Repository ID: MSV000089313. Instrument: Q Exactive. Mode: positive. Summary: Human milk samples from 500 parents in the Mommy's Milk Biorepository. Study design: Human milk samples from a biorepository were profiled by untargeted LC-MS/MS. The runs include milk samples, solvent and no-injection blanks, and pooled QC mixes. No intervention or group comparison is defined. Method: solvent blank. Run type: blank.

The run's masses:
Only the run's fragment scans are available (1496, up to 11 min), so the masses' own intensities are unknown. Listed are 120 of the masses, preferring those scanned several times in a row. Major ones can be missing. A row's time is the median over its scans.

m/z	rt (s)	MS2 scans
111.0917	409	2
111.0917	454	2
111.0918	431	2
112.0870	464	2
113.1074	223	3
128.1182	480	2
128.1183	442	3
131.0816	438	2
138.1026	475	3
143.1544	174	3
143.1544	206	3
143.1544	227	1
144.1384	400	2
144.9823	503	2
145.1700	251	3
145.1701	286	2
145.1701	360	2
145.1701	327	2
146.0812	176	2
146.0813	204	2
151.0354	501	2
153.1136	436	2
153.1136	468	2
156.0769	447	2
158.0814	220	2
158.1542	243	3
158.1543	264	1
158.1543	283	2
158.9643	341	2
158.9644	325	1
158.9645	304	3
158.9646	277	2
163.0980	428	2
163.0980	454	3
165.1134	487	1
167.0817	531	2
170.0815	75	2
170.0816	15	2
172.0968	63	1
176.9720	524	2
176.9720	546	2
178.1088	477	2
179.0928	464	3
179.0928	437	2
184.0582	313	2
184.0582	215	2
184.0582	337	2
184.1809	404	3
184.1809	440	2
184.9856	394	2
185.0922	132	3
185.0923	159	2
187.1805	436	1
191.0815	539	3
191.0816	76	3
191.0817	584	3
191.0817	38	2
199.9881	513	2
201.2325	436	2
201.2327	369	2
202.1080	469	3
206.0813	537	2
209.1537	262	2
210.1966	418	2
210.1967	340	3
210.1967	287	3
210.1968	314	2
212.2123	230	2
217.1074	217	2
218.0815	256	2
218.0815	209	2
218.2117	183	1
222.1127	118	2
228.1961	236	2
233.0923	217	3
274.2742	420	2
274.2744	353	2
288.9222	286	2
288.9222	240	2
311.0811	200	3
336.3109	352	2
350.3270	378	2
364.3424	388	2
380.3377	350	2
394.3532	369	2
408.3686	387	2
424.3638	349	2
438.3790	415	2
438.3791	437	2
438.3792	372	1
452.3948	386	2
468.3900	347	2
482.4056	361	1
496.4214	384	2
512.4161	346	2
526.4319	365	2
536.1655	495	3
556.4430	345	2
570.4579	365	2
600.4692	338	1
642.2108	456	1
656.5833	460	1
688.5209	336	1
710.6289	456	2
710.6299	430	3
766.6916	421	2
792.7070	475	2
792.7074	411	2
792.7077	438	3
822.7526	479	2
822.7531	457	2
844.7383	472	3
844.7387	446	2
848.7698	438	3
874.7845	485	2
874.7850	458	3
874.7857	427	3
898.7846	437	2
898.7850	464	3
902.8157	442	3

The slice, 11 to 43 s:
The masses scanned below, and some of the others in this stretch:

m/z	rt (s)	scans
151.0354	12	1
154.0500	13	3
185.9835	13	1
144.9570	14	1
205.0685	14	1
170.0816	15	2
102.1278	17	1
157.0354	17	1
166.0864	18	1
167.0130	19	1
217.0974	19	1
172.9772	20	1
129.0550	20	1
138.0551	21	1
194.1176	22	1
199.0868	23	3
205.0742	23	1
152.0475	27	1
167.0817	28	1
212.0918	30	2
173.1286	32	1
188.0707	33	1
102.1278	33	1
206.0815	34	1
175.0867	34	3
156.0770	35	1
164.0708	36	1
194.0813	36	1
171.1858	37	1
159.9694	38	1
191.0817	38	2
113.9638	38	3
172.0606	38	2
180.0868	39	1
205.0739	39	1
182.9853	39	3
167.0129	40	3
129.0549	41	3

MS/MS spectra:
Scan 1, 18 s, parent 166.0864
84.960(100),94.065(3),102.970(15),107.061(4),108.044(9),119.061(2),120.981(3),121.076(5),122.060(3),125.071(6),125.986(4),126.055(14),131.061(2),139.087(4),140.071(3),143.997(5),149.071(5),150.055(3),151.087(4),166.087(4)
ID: Composition C9H12NO2+; not identified further. This scan alone may not settle the call. Some main peaks are unassigned, so the spectrum may be mixed.

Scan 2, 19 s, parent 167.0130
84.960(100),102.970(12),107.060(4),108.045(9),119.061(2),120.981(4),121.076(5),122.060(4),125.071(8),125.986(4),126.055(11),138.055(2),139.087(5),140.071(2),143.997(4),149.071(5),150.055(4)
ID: Probably not a sample metabolite as such: calcium adduct ion, CaC5H7N2O2+.

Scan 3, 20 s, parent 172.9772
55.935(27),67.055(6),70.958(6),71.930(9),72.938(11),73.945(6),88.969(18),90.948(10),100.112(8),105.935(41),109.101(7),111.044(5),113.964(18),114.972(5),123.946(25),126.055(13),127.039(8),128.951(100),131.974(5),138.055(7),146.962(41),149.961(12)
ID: Reads as inorganic or metal-containing ion.

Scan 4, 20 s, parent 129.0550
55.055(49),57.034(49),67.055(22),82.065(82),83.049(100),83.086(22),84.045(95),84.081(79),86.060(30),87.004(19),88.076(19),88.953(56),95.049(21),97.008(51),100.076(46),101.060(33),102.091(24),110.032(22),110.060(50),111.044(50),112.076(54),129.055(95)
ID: Precursor loses H2O to 111.044, CO to 101.060, CH2O2 to 83.049, C2H2O3 to 55.055. By mass alone: 111.044 C6H7O2+, 84.045 C4H6NO+, 83.049 C5H7O+, 57.034 C3H5O+, 55.055 C4H7+.

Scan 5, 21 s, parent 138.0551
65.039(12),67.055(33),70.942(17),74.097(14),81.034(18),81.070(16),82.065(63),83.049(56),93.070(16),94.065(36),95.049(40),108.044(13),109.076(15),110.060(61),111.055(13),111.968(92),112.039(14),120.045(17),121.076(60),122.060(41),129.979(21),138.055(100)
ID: Precursor loses H2O to 120.045, CO to 110.060, HNCO to 95.049, CO2 to 94.065. Composition C7H8NO2+; not identified further.

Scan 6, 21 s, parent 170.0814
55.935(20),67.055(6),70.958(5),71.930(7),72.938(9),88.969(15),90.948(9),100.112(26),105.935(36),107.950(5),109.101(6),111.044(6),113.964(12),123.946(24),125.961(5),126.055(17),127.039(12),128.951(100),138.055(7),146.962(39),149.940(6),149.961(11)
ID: Composition C8H12NO3+; not identified further. This scan alone may not settle the call. Some main peaks are unassigned, so the spectrum may be mixed.

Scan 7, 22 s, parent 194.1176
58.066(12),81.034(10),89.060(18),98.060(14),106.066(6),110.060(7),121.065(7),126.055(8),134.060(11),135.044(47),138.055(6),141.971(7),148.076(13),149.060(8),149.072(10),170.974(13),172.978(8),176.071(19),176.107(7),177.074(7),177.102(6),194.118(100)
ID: Precursor loses C2H7N to 149.060, C2H6O to 148.076, C3H9N to 135.044, C5H8 to 126.055. Likely formula C11H15NO2 ([M+H]+, ion C11H16NO2+).

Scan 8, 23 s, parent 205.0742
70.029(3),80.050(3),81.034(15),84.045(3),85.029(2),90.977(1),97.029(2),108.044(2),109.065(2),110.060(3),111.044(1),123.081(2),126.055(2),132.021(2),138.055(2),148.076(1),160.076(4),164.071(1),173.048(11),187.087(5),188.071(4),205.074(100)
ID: Precursor loses CH4O to 173.048. By mass alone: 110.060 C6H8NO+, 84.045 C4H6NO+, 81.034 C5H5O+, 80.050 C5H6N+, 70.029 C3H4NO+.

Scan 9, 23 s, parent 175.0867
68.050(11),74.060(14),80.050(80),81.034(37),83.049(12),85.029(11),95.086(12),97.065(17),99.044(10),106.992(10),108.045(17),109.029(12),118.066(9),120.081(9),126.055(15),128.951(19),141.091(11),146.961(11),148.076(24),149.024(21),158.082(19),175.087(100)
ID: Precursor loses HCN to 148.076. Ion formula probably C10H11N2O+.

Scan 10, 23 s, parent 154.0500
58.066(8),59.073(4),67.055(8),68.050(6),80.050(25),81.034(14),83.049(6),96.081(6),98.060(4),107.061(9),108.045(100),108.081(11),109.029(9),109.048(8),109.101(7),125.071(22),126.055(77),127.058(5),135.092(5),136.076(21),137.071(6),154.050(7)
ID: Precursor loses CO to 126.055, CH2O2 to 108.045, C2H2O3 to 80.050. Likely formula C7H7NO3 ([M+H]+, ion C7H8NO3+).

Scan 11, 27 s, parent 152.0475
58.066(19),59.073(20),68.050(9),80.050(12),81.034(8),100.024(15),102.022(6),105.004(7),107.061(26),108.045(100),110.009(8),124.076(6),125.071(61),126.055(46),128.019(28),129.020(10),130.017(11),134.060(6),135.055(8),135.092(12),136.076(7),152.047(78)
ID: Ion formula probably C6H11KNO+. This ion alone may not settle the call. Some main peaks are unassigned, so the spectrum may be mixed.

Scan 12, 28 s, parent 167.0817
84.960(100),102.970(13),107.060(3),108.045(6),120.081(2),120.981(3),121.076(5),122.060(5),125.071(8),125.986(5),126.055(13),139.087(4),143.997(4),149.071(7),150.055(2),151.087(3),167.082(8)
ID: Likely formula C8H10N2O2 ([M+H]+, ion C8H11N2O2+). Some main peaks are unassigned, so the spectrum may be mixed.

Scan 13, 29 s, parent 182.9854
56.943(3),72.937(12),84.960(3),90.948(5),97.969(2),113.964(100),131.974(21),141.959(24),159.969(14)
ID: Reads as inorganic or metal-containing ion.

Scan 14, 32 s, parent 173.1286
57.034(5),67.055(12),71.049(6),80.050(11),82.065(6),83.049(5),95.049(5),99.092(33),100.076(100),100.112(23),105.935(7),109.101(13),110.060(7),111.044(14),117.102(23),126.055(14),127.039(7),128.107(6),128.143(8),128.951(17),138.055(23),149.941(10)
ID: Likely formula C8H16N2O2 ([M+H]+, ion C8H17N2O2+).

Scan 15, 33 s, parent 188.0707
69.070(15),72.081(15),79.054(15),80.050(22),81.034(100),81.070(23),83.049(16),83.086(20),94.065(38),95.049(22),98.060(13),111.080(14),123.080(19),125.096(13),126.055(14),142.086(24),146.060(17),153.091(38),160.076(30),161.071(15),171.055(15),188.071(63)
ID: Precursor loses CO to 160.076, C2H2O to 146.060. Ion formula probably C11H10NO2+.

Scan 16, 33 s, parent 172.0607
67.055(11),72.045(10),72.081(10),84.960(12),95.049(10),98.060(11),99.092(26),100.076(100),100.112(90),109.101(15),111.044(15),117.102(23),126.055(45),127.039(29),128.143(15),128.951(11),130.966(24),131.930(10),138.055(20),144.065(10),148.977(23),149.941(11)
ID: Precursor loses CO to 144.065, CH3NO to 127.039, CH2O2 to 126.055, C2H2O3 to 98.060. Composition C7H10NO4+; not identified further. This scan alone may not settle the call.

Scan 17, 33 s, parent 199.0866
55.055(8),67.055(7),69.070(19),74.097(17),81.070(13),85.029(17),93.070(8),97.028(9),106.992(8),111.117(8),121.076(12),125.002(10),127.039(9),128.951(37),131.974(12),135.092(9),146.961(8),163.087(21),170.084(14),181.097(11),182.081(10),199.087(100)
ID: Ion formula probably C12H11N2O+. This scan alone may not settle the call.

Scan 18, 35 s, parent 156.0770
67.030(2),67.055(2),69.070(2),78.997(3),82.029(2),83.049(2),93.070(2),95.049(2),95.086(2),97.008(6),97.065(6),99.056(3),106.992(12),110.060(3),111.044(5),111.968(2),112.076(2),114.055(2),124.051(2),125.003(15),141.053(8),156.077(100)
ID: Precursor loses CH4O to 124.051. Likely formula C6H9N3O2 ([M+H]+, ion C6H10N3O2+).

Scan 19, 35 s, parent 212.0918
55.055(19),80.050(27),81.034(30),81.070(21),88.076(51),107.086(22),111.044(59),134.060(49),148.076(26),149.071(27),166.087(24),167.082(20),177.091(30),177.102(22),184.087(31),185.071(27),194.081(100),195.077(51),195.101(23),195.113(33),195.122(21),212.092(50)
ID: Precursor loses H2O to 194.081, CH2O2 to 166.087, CH2O2 + H2O to 148.076, C5H8O4 to 80.050. By mass alone: 166.087 C9H12NO2+, 111.044 C6H7O2+, 88.076 C4H10NO+, 81.034 C5H5O+, 80.050 C5H6N+. Tentative formulas, best first: C10H14NO4+, score 0.87. Top candidate: [M+H]+ of C10H13NO4.

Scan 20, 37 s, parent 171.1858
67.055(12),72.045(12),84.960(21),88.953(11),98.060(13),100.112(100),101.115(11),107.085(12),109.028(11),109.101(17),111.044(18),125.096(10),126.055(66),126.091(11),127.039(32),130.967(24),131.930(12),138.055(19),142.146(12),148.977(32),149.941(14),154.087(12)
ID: Likely formula C10H22N2 ([M+H]+, ion C10H23N2+). Some main peaks are unassigned, so the spectrum may be mixed.

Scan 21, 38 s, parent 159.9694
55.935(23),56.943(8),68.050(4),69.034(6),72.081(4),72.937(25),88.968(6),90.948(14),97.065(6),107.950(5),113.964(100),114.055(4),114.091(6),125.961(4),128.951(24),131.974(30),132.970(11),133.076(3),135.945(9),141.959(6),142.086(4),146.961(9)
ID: Reads as inorganic or metal-containing ion.

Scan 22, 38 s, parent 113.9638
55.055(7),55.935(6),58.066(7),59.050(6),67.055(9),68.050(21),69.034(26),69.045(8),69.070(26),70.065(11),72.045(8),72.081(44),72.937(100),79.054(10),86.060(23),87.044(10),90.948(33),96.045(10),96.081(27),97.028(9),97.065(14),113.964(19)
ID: Probably not a sample metabolite as such: iron adduct ion, FeC2H4NO+. This scan alone may not settle the call.

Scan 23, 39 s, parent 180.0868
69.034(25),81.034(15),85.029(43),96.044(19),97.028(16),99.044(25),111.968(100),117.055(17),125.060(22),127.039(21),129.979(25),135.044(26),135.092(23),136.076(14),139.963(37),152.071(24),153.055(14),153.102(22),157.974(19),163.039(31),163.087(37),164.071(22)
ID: Ion formula probably C6H14NO5+. Some main peaks are unassigned, so the spectrum may be mixed.

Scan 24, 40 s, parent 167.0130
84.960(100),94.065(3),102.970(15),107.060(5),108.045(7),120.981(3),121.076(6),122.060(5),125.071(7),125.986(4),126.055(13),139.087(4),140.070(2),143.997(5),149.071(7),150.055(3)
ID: Probably not a sample metabolite as such: calcium adduct ion, CaC5H7N2O2+.

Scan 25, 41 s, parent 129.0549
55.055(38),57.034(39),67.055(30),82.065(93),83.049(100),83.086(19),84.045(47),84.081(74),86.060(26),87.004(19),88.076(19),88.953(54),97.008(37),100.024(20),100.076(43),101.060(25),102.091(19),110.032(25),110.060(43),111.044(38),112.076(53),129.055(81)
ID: Precursor loses H2O to 111.044, CO to 101.060, CH2O2 to 83.049, C2H2O3 to 55.055. By mass alone: 111.044 C6H7O2+, 84.045 C4H6NO+, 83.049 C5H7O+, 57.034 C3H5O+, 55.055 C4H7+.

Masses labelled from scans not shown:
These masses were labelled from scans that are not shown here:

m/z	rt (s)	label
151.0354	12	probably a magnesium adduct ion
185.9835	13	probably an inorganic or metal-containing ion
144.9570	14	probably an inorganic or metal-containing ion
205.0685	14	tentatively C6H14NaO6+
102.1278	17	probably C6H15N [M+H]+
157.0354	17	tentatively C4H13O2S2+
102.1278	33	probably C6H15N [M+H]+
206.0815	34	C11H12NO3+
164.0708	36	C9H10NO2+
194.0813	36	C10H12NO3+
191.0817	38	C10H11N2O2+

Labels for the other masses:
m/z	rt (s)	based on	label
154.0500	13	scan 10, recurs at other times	probably C7H7NO3 [M+H]+ (perhaps background, or a peak's tail)
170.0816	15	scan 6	probably C8H12NO3+ (the spectrum may be mixed)
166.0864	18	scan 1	probably C9H12NO2+ (the spectrum may be mixed)
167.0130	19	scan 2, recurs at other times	probably a calcium adduct ion (perhaps background, or a peak's tail)
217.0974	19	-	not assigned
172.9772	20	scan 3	probably an inorganic or metal-containing ion
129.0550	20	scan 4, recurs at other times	not assigned (perhaps background, or a peak's tail)
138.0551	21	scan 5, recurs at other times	C7H8NO2+ (perhaps background, or a peak's tail)
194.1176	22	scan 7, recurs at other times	probably C11H15NO2 [M+H]+ (perhaps background, or a peak's tail)
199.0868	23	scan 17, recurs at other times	tentatively C12H11N2O+ (perhaps background, or a peak's tail)
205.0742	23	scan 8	not assigned
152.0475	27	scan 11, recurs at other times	tentatively C6H11KNO+ (the spectrum may be mixed) (perhaps background, or a peak's tail)
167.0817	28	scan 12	probably C8H10N2O2 [M+H]+ (the spectrum may be mixed)
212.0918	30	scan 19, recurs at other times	not assigned (perhaps background, or a peak's tail)
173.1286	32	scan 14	probably C8H16N2O2 [M+H]+
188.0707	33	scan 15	tentatively C11H10NO2+
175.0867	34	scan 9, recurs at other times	tentatively C10H11N2O+ (perhaps background, or a peak's tail)
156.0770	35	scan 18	probably C6H9N3O2 [M+H]+
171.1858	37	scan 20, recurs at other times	probably C10H22N2 [M+H]+ (the spectrum may be mixed) (perhaps background, or a peak's tail)
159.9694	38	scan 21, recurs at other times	probably an inorganic or metal-containing ion (perhaps background, or a peak's tail)
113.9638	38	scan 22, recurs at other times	probably an iron adduct ion (perhaps background, or a peak's tail)
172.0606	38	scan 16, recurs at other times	probably C7H10NO4+ (perhaps background, or a peak's tail)
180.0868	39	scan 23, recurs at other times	tentatively C6H14NO5+ (the spectrum may be mixed) (perhaps background, or a peak's tail)
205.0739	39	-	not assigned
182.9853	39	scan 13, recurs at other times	probably an inorganic or metal-containing ion (perhaps background, or a peak's tail)
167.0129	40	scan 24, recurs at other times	probably a calcium adduct ion (perhaps background, or a peak's tail)
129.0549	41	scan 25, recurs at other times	not assigned (perhaps background, or a peak's tail)